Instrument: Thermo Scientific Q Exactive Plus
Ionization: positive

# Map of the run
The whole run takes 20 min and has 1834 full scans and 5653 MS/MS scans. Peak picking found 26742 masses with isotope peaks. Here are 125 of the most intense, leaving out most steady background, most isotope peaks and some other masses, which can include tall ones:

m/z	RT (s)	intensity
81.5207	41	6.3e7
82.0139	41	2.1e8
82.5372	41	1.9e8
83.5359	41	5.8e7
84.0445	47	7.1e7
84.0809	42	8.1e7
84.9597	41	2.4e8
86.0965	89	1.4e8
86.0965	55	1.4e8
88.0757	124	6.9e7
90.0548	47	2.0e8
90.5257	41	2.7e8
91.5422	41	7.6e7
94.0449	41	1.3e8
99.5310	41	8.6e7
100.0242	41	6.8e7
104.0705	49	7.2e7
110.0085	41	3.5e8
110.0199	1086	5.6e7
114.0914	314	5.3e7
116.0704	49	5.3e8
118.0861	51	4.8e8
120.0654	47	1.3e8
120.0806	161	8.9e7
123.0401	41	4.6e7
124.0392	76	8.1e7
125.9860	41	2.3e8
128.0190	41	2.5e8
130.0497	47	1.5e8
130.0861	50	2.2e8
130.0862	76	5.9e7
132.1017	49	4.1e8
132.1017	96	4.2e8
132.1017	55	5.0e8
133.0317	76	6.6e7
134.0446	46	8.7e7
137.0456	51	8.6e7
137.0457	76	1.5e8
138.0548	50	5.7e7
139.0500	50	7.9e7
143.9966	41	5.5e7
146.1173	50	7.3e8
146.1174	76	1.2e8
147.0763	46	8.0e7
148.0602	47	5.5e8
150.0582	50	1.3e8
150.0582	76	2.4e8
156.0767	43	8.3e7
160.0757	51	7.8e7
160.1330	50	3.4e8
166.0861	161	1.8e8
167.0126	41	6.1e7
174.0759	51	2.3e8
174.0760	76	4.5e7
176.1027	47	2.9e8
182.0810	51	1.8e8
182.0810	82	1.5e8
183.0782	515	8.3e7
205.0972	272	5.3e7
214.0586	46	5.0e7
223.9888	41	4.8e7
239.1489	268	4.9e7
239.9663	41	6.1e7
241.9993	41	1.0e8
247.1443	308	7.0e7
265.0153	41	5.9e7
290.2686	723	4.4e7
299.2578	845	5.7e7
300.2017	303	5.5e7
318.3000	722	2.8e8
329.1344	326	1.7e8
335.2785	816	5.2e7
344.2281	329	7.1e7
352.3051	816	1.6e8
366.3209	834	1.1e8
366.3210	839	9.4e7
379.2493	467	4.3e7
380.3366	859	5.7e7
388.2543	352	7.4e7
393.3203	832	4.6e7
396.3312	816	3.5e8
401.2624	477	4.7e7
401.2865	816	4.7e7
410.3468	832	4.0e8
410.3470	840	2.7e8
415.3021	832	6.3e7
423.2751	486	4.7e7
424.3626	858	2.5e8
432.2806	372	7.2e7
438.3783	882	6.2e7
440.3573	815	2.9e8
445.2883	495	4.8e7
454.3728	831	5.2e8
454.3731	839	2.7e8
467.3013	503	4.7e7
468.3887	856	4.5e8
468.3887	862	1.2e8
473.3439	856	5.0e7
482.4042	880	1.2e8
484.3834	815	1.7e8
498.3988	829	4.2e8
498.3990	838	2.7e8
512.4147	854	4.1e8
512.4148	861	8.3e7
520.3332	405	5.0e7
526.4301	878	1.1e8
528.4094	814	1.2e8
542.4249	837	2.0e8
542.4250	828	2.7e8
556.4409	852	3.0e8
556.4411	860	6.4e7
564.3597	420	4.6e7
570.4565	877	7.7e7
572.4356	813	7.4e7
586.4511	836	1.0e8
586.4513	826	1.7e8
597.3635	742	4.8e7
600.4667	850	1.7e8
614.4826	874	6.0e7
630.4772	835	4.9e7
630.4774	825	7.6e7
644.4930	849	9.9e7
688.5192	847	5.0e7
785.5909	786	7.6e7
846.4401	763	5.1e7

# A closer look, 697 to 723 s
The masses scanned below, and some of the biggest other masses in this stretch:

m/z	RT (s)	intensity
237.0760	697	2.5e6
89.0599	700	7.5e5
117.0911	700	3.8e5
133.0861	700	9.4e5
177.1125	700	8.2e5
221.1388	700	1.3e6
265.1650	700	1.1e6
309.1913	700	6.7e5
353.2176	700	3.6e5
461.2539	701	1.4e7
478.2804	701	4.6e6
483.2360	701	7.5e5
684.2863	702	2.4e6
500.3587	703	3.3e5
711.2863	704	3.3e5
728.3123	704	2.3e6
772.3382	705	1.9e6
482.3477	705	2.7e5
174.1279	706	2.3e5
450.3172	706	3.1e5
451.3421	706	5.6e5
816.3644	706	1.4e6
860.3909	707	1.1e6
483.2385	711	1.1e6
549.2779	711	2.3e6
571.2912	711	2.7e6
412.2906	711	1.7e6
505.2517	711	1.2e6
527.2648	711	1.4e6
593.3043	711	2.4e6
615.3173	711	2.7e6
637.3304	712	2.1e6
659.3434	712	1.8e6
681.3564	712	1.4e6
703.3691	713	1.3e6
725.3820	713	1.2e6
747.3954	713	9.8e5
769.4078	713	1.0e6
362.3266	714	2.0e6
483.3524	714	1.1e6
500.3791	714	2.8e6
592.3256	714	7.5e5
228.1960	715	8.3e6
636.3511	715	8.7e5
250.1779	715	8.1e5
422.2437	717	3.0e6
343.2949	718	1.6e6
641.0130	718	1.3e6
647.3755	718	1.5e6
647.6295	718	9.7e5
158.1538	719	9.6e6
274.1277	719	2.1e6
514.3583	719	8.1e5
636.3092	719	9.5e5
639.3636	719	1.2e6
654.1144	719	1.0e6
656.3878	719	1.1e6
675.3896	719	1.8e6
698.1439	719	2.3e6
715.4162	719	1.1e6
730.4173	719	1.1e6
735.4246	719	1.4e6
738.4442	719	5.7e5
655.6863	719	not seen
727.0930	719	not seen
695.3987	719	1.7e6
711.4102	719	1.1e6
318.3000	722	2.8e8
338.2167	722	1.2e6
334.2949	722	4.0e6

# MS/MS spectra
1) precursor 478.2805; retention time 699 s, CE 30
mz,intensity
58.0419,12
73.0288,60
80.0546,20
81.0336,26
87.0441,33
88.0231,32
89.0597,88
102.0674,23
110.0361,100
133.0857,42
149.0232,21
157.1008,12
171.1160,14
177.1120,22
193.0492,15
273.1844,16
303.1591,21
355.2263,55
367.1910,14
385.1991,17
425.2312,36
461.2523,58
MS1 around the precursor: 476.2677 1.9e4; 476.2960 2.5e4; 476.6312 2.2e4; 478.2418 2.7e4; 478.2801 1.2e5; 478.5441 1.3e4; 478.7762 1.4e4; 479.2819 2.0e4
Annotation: Ion C26H40NO7+, likely [M+NH4]+ of C26H36O7; structure open. Another ion of the same compound would help confirm this. Confidence 0.82.
Fragment ions: 461.2523: C26H37O7+ (loss of NH3); 425.2312: C26H33O5+ (loss of 2 H2O + NH3); 385.1991: C23H29O5+; 367.1910: C23H27O4+; 355.2263: C23H31O3+; 303.1591: C18H23O4+; 273.1844: C18H25O2+; 193.0492: C10H9O4+; 171.1160: C13H15+; 157.1008: C12H13+; 149.0232: C8H5O3+; 110.0361: C6H6O2+•; 87.0441: C4H7O2+; 81.0336: C5H5O+; 73.0288: C3H5O2+

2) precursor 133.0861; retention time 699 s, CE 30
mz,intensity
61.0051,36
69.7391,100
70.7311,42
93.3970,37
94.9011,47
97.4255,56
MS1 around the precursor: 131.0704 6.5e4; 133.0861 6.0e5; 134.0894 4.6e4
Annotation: Best ion formula, uncertain: C6H13O3+. Possibly formed in the source. Much of the strong signal is not assigned to this ion.

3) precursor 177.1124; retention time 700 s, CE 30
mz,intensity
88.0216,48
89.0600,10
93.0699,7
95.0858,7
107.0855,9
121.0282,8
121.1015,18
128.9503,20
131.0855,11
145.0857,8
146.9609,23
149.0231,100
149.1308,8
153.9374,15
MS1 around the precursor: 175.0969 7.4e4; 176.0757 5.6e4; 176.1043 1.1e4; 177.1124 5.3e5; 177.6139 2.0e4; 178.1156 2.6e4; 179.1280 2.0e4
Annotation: Ion C8H17O4+, likely [M+H]+ of C8H16O4; structure open. Much of the strong signal is not assigned to this ion.

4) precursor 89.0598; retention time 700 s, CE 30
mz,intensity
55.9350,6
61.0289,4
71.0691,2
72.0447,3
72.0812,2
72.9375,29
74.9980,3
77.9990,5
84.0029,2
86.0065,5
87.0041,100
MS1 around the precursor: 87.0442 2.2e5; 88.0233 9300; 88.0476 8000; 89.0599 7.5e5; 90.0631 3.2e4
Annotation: Ion C4H9O2+, likely [M+H]+ of C4H8O2; structure open. Much of the strong signal is not assigned to this ion.

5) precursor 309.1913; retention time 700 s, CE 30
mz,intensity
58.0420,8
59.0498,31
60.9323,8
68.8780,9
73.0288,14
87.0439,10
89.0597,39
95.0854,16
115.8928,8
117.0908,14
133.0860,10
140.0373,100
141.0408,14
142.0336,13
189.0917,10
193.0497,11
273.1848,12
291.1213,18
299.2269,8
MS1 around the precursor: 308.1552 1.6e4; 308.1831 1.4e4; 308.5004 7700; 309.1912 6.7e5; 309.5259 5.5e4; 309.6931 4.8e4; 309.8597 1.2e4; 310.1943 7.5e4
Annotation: By mass alone: 95.0854 C7H11+, 89.0597 C4H9O2+, 87.0439 C4H7O2+, 73.0288 C3H5O2+, 59.0498 C3H7O+. Often a marker: 89.0597 (polyethylene glycol unit); isomers are possible. Formula candidates: C15H25N4O3+ 0.32.

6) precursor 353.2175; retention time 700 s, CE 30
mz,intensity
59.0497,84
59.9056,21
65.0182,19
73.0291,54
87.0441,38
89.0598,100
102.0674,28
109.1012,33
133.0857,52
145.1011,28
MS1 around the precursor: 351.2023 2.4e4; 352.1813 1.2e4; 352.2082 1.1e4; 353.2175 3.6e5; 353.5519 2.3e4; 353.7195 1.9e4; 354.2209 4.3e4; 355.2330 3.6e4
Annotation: Best ion formula, uncertain: C16H33O8+. Confidence 0.72.
Fragment ions: 145.1011: C11H13+; 109.1012: C8H13+; 89.0598: C4H9O2+; 87.0441: C4H7O2+; 73.0291: C3H5O2+; 59.0497: C3H7O+

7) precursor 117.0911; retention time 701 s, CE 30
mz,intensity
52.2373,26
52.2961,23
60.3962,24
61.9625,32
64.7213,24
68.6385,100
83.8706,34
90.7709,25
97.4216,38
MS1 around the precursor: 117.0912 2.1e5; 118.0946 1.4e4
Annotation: Best ion formula, uncertain: C6H13O2+. Possibly formed in the source. Much of the strong signal is not assigned to this ion.

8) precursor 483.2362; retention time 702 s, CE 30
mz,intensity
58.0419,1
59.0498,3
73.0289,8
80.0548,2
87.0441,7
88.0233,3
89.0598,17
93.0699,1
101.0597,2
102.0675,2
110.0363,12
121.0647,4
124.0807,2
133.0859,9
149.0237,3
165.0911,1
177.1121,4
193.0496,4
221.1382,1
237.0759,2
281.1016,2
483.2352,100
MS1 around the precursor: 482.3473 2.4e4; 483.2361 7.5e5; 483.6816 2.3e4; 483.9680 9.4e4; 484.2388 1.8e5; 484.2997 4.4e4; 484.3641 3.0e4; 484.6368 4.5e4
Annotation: Appears at about the same time as scan 1, and together they fit one molecule, C26H36O7, as [M+NH4]+ there and [M+Na]+ here. The ion is then C26H36NaO7+.
Fragment ions: 483.2352: precursor; 281.1016: C14H17O6+; 237.0759: C12H13O5+; 193.0496: C10H9O4+; 165.0911: C10H13O2+; 149.0237: C8H5O3+; 121.0647: C8H9O+; 110.0363: C6H6O2+•; 101.0597: C5H9O2+; 93.0699: C7H9+; 87.0441: C4H7O2+; 73.0289: C3H5O2+; 59.0498: C3H7O+

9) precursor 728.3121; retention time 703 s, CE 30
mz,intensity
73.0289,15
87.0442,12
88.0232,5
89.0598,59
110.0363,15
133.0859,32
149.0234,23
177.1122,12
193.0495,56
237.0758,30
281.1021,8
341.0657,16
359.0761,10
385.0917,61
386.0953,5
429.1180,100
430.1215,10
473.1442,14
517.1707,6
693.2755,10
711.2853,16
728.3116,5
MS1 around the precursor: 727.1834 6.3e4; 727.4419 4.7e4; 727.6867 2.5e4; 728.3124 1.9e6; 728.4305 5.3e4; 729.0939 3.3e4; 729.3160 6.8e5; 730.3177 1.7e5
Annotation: Ion C34H50NO16+, likely [M+NH4]+ of C34H46O16; structure open. Confidence 0.85.
Chance of each structure for C34H46O16 [M+NH4]+: O=C(OCCOCCOCCOCCO)c1ccc(C(=O)OCCOC(=O)c2ccc(C(=O)OCCOCCOCCOCCO)cc2)cc1 (in silico) 0.12; O=C(OCCOCCOCCOCCO)c1cccc(C(=O)OCCOC(=O)c2cccc(C(=O)OCCOCCOCCOCCO)c2)c1 (in silico) 0.03; other 0.85
Fragment ions: 728.3116: precursor; 711.2853: C34H47O16+ (loss of NH3); 693.2755: C34H45O15+ (loss of H2O + NH3); 385.0917: C20H17O8+; 359.0761: C18H15O8+; 341.0657: C18H13O7+; 281.1021: C14H17O6+; 237.0758: C12H13O5+; 193.0495: C10H9O4+; 177.1122: C8H17O4+; 149.0234: C8H5O3+; 110.0363: C6H6O2+•; 89.0598: C4H9O2+; 87.0442: C4H7O2+; 73.0289: C3H5O2+

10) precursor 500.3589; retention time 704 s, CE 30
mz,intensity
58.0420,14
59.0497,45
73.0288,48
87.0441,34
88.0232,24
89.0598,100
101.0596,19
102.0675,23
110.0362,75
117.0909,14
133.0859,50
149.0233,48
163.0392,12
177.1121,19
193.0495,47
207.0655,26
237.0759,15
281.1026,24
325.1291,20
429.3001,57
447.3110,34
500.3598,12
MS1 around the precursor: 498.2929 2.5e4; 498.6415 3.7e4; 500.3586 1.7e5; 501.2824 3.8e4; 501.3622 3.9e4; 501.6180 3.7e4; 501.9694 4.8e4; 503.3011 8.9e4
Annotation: Formula candidates: C27H50NO7+ 0.54. Assuming C27H50NO7+: fragments: 447.3110 C27H43O5+, 429.3001 C27H41O4+, 237.0759 C12H13O5+, 207.0655 C11H11O4+, 193.0495 C10H9O4+, 163.0392 C9H7O3+, 149.0233 C8H5O3+, 117.0909 C6H13O2+, 101.0596 C5H9O2+, 87.0441 C4H7O2+, 73.0288 C3H5O2+, 59.0497 C3H7O+.

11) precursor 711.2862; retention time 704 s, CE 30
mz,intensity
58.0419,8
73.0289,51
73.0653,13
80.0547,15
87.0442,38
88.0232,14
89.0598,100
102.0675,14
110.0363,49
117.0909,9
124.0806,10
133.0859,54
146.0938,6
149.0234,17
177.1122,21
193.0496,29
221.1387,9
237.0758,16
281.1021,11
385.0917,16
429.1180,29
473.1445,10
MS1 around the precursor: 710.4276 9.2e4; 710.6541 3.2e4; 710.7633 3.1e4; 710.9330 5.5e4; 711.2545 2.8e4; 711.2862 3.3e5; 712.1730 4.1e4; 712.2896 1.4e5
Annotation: Appears at about the same time as scan 9, and together they fit one molecule, C34H46O16, as [M+NH4]+ there and [M+H]+ here. That would make the ion C34H47O16+.
Chance of each structure for C34H46O16 [M+H]+: O=C(OCCOCCOCCOCCO)c1ccc(C(=O)OCCOC(=O)c2ccc(C(=O)OCCOCCOCCOCCO)cc2)cc1 (in silico) 0.10; other 0.90
Fragment ions: 473.1445: C24H25O10+; 429.1180: C22H21O9+; 385.0917: C20H17O8+; 281.1021: C14H17O6+; 237.0758: C12H13O5+; 221.1387: C10H21O5+; 193.0496: C10H9O4+; 177.1122: C8H17O4+; 149.0234: C8H5O3+; 117.0909: C6H13O2+; 110.0363: C6H6O2+•; 89.0598: C4H9O2+; 87.0442: C4H7O2+; 73.0653: C4H9O+; 73.0289: C3H5O2+

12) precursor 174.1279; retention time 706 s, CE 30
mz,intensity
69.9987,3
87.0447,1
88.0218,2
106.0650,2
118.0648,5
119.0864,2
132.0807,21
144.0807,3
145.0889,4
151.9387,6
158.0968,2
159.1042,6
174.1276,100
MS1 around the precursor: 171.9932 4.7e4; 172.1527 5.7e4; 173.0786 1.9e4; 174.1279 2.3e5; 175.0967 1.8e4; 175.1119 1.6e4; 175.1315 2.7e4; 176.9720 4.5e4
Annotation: [M+H]+ of C12H15N; probably 2,2,4-Trimethyl-1,2-dihydroquinoline, CC1=CC(C)(C)Nc2ccccc21 or a near isomer. Confidence 0.70.
Chance of each structure for C12H15N [M+H]+: 2,2,4-Trimethyl-1,2-dihydroquinoline, CC1=CC(C)(C)Nc2ccccc21 0.42; other 0.58
Fragment ions: 174.1276: precursor; 159.1042: C11H13N+•; 158.0968: C11H12N+ (loss of CH4); 145.0889: C10H11N+•; 144.0807: C10H10N+ (loss of C2H6); 132.0807: C9H10N+ (loss of C3H6); 119.0864: C9H11+ (loss of C3H5N); 118.0648: C8H8N+ (loss of C4H8); 106.0650: C7H8N+ (loss of C5H8)

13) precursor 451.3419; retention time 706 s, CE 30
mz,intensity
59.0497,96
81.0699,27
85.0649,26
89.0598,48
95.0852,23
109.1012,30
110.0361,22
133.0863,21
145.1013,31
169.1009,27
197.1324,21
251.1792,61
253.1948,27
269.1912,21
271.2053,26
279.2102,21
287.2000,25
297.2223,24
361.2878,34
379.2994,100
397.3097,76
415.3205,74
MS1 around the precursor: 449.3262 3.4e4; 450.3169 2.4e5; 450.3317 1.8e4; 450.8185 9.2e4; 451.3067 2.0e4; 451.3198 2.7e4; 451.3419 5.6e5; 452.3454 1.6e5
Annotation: Best ion formula, uncertain: C27H47O5+. Confidence 0.53.
Fragment ions: 415.3205: C27H43O3+ (loss of 2 H2O); 397.3097: C27H41O2+ (loss of 3 H2O); 379.2994: C27H39O+; 361.2878: C27H37+; 197.1324: C15H17+; 169.1009: C13H13+; 145.1013: C11H13+; 110.0361: C6H6O2+•; 109.1012: C8H13+; 95.0852: C7H11+; 85.0649: C5H9O+; 81.0699: C6H9+; 59.0497: C3H7O+

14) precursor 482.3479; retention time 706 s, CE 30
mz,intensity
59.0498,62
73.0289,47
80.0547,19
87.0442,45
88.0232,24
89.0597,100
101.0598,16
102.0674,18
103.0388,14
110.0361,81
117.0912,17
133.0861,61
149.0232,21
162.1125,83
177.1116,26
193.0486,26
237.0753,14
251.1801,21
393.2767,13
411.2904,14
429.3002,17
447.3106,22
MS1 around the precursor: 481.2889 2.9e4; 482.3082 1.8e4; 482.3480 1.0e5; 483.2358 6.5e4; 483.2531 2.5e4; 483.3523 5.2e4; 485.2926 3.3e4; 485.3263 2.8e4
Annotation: Best ion formula, uncertain: C27H48NO6+. This spectrum alone may not be enough to confirm it. Confidence 0.74.
Fragment ions: 447.3106: C27H43O5+ (loss of H2O + NH3); 429.3002: C27H41O4+ (loss of 2 H2O + NH3); 411.2904: C27H39O3+; 251.1801: C19H23+; 237.0753: C12H13O5+; 193.0486: C10H9O4+; 162.1125: C7H16NO3+; 149.0232: C8H5O3+; 117.0912: C6H13O2+; 110.0361: C6H6O2+•; 103.0388: C4H7O3+; 101.0598: C5H9O2+; 87.0442: C4H7O2+; 73.0289: C3H5O2+; 59.0498: C3H7O+

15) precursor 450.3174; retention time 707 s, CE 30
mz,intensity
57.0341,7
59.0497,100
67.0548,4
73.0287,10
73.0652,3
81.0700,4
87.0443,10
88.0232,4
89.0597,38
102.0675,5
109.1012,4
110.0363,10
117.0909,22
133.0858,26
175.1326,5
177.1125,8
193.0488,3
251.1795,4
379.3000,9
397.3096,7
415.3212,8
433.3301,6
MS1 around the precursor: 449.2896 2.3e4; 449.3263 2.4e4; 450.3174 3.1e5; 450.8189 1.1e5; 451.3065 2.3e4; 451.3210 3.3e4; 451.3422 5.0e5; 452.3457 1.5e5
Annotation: By mass alone: 117.0909 C6H13O2+, 89.0597 C4H9O2+, 87.0443 C4H7O2+, 73.0287 C3H5O2+, 59.0497 C3H7O+, 57.0341 C3H5O+. Often a marker: 89.0597 (polyethylene glycol unit); isomers are possible.

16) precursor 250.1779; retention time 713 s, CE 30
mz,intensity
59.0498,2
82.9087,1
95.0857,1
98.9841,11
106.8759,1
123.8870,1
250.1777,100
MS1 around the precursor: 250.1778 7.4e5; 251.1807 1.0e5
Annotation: Ion formula C13H25NNaO2+; adduct and structure open. Another ion of the same compound would help confirm this.

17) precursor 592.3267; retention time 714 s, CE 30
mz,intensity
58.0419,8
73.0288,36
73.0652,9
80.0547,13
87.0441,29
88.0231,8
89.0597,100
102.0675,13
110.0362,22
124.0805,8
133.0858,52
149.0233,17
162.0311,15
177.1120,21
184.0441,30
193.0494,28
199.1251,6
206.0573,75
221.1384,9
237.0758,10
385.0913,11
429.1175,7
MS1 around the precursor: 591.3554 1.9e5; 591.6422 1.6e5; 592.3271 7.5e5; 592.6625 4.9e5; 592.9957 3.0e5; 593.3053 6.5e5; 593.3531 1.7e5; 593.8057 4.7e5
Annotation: By mass alone: 89.0597 C4H9O2+, 87.0441 C4H7O2+, 73.0652 C4H9O+, 73.0288 C3H5O2+. Often a marker: 89.0597 (polyethylene glycol unit); isomers are possible. Formula candidates: C35H46NO7+ 0.43; C28H51NO10P+ 0.12. The spectrum may be mixed.

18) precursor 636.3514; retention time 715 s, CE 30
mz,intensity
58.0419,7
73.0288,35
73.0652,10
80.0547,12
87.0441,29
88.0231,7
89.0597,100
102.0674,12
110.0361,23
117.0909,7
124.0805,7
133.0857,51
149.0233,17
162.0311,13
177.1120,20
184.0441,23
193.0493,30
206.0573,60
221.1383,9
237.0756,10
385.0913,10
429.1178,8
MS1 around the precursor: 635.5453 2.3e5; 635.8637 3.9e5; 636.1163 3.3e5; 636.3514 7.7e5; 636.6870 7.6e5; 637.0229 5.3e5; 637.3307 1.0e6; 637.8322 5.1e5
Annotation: By mass alone: 117.0909 C6H13O2+, 89.0597 C4H9O2+, 87.0441 C4H7O2+, 73.0652 C4H9O+, 73.0288 C3H5O2+. Often a marker: 89.0597 (polyethylene glycol unit); isomers are possible. Formula candidates: C30H55NO11P+ 0.26. The spectrum may be mixed.

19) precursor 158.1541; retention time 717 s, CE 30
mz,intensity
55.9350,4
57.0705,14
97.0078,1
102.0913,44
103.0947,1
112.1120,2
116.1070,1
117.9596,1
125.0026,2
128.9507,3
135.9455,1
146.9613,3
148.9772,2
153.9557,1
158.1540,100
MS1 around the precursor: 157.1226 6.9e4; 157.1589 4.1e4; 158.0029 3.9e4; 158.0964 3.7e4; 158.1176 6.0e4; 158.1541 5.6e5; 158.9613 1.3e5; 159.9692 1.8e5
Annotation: Best ion formula, uncertain: C9H20NO+. This spectrum alone may not be enough to confirm it. Confidence 0.74.
Chance of each structure for C9H19NO [M+H]+: 3-methyl-N-(2-methylpropyl)butanamide, CC(C)CNC(=O)CC(C)C 0.04; N-(2-methylpropyl)pentanamide, CCCCC(=O)NCC(C)C 0.04; N,N-dibutylformamide, CCCCN(C=O)CCCC 0.03; other 0.89
Fragment ions: 158.1540: precursor; 102.0913: C5H12NO+ (loss of C4H8); 57.0705: C4H9+

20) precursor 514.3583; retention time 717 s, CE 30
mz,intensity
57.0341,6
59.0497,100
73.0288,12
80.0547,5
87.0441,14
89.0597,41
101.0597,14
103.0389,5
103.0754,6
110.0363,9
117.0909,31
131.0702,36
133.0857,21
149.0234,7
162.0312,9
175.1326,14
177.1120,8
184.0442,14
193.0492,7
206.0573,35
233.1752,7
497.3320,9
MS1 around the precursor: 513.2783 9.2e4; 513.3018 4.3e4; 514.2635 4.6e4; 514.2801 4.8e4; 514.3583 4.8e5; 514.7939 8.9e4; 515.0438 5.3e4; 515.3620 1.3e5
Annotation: Ion C24H52NO10+, likely [M+NH4]+ of C24H48O10; structure open. Confidence 0.79.
Fragment ions: 497.3320: C24H49O10+ (loss of NH3); 233.1752: C12H25O4+; 206.0573: C11H10O4+•; 193.0492: C10H9O4+; 177.1120: C8H17O4+; 175.1326: C9H19O3+; 149.0234: C8H5O3+; 131.0702: C6H11O3+; 117.0909: C6H13O2+; 103.0754: C5H11O2+; 103.0389: C4H7O3+; 101.0597: C5H9O2+; 89.0597: C4H9O2+; 87.0441: C4H7O2+; 73.0288: C3H5O2+; 59.0497: C3H7O+; 57.0341: C3H5O+

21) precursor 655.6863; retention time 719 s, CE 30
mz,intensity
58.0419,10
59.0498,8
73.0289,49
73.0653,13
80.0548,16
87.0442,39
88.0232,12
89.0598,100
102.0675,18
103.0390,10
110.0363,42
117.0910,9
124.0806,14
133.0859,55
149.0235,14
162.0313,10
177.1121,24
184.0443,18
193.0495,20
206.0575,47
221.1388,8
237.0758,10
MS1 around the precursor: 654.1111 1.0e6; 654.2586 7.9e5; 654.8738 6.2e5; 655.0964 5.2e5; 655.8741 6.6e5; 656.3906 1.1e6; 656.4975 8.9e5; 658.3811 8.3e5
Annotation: By mass alone: 117.0910 C6H13O2+, 103.0390 C4H7O3+, 89.0598 C4H9O2+, 87.0442 C4H7O2+, 73.0653 C4H9O+, 73.0289 C3H5O2+, 59.0498 C3H7O+. Often a marker: 89.0598 (polyethylene glycol unit); isomers are possible.

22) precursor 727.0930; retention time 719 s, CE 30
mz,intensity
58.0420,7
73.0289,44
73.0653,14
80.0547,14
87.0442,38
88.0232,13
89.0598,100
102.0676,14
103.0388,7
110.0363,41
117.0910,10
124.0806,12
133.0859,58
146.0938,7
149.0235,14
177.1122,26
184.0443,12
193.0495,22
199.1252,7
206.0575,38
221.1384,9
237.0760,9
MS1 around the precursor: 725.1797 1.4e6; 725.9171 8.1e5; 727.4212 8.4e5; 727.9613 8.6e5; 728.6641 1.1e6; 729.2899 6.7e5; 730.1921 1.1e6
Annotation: Formula candidates: C36H23O17+ 0.78. The first would be C36H22O17 as [M+H]+. Assuming C36H23O17+: fragments: 193.0495 C10H9O4+, 149.0235 C8H5O3+, 103.0388 C4H7O3+, 87.0442 C4H7O2+, 73.0289 C3H5O2+.

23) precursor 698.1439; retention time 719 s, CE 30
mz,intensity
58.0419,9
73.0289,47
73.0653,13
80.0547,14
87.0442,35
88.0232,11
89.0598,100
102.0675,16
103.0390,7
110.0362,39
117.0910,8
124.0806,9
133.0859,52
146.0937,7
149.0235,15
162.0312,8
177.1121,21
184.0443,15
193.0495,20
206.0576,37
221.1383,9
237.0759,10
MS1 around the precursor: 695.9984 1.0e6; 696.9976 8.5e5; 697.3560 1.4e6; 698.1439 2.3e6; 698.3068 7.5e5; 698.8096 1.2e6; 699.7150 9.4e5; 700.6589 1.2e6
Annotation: By mass alone: 117.0910 C6H13O2+, 103.0390 C4H7O3+, 89.0598 C4H9O2+, 87.0442 C4H7O2+, 73.0653 C4H9O+, 73.0289 C3H5O2+. Often a marker: 89.0598 (polyethylene glycol unit); isomers are possible.

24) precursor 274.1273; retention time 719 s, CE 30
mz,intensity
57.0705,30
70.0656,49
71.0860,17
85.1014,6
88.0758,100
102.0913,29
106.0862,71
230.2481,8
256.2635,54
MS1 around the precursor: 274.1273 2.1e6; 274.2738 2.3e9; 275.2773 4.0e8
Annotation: By mass alone: 106.0862 C4H12NO2+, 102.0913 C5H12NO+, 88.0758 C4H10NO+, 85.1014 C6H13+, 71.0860 C5H11+, 70.0656 C4H8N+, 57.0705 C4H9+. Often a marker: 70.0656 (proline immonium); isomers are possible. The spectrum may be mixed.

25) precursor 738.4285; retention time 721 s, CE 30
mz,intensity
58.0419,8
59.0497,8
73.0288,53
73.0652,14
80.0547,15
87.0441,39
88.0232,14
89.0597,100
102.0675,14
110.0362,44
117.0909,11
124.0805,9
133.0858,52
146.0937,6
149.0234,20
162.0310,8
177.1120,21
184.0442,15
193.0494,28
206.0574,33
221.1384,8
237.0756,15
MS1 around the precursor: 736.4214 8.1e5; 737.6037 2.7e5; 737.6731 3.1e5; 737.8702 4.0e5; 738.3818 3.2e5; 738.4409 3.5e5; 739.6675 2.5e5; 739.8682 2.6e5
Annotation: By mass alone: 117.0909 C6H13O2+, 89.0597 C4H9O2+, 87.0441 C4H7O2+, 73.0652 C4H9O+, 73.0288 C3H5O2+, 59.0497 C3H7O+. Often a marker: 89.0597 (polyethylene glycol unit); isomers are possible. Formula candidates: C35H64NO15+ 0.25.

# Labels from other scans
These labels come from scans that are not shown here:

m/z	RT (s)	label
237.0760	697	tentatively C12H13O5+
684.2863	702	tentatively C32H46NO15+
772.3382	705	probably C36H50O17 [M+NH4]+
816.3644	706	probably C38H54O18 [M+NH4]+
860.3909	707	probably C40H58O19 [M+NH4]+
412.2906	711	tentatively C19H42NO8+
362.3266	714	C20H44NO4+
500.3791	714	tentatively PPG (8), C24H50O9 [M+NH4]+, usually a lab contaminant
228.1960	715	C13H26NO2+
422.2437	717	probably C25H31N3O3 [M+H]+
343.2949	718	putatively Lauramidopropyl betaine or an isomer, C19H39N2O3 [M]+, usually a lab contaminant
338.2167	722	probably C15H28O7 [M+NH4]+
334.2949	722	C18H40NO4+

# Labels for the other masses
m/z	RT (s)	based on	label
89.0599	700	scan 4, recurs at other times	probably C4H8O2 [M+H]+ (the spectrum may be mixed) (perhaps background, or a peak's tail)
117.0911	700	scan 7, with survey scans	probably an isotope peak of 115.0947, and not the ion that its scan alone suggests
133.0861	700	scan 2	tentatively C6H13O3+ (the spectrum may be mixed)
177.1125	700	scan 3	probably C8H16O4 [M+H]+ (the spectrum may be mixed)
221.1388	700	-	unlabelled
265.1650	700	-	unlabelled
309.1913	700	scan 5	unlabelled
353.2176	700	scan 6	tentatively C16H33O8+
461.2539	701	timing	probably [M+H]+ of the molecule that gives 478.2804 (C26H36O7)
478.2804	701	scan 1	probably C26H36O7 [M+NH4]+
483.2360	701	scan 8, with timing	probably [M+Na]+ of the molecule that gives 478.2804 (C26H36O7)
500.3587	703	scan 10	unlabelled
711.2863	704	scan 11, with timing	probably [M+H]+ of the molecule that gives 728.3123 (C34H46O16)
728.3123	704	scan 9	probably C34H46O16 [M+NH4]+
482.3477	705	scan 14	tentatively C27H48NO6+
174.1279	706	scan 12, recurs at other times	likely 2,2,4-Trimethyl-1,2-dihydroquinoline or an isomer, C12H15N [M+H]+, usually a lab contaminant (perhaps background, or a peak's tail)
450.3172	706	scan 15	unlabelled
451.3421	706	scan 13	tentatively C27H47O5+
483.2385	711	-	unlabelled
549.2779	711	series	probably an ethoxylated polymer, one of a series with steps of C2H4O
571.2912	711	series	probably an ethoxylated polymer, one of a series with steps of C2H4O
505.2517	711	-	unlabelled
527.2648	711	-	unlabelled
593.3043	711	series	probably an ethoxylated polymer, one of a series with steps of C2H4O
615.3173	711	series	probably an ethoxylated polymer, one of a series with steps of C2H4O
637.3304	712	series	probably an ethoxylated polymer, one of a series with steps of C2H4O
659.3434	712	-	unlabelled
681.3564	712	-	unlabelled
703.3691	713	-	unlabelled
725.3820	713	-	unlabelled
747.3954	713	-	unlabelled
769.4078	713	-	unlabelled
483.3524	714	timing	probably [M+H]+ of the molecule that gives 500.3791 (tentatively PPG (8)), usually a lab contaminant
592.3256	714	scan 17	unlabelled
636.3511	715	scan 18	unlabelled
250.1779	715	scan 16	probably C13H25NNaO2+
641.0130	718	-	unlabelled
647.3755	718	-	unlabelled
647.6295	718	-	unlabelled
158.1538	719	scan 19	tentatively C9H20NO+
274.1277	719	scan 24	unlabelled
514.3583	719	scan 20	probably C24H48O10 [M+NH4]+
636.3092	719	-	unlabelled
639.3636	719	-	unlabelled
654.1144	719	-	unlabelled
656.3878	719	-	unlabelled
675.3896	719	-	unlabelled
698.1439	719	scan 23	unlabelled
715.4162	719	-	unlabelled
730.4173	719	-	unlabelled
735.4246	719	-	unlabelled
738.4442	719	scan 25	unlabelled
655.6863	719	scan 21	unlabelled
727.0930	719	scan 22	unlabelled
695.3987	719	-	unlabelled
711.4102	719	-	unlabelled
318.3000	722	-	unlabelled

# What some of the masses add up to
- At 701 s, 3 masses probably come from one molecule, C26H36O7: 478.2804 [M+NH4]+, 461.2539 [M+H]+ and 483.2360 [M+Na]+.
- At 704 s, 2 masses probably come from one molecule, C34H46O16: 728.3123 [M+NH4]+ and 711.2863 [M+H]+.
- At 714 s, 2 masses probably come from one molecule, tentatively PPG (8) (C24H50O9), usually a lab contaminant: 500.3791 [M+NH4]+ and 483.3524 [M+H]+.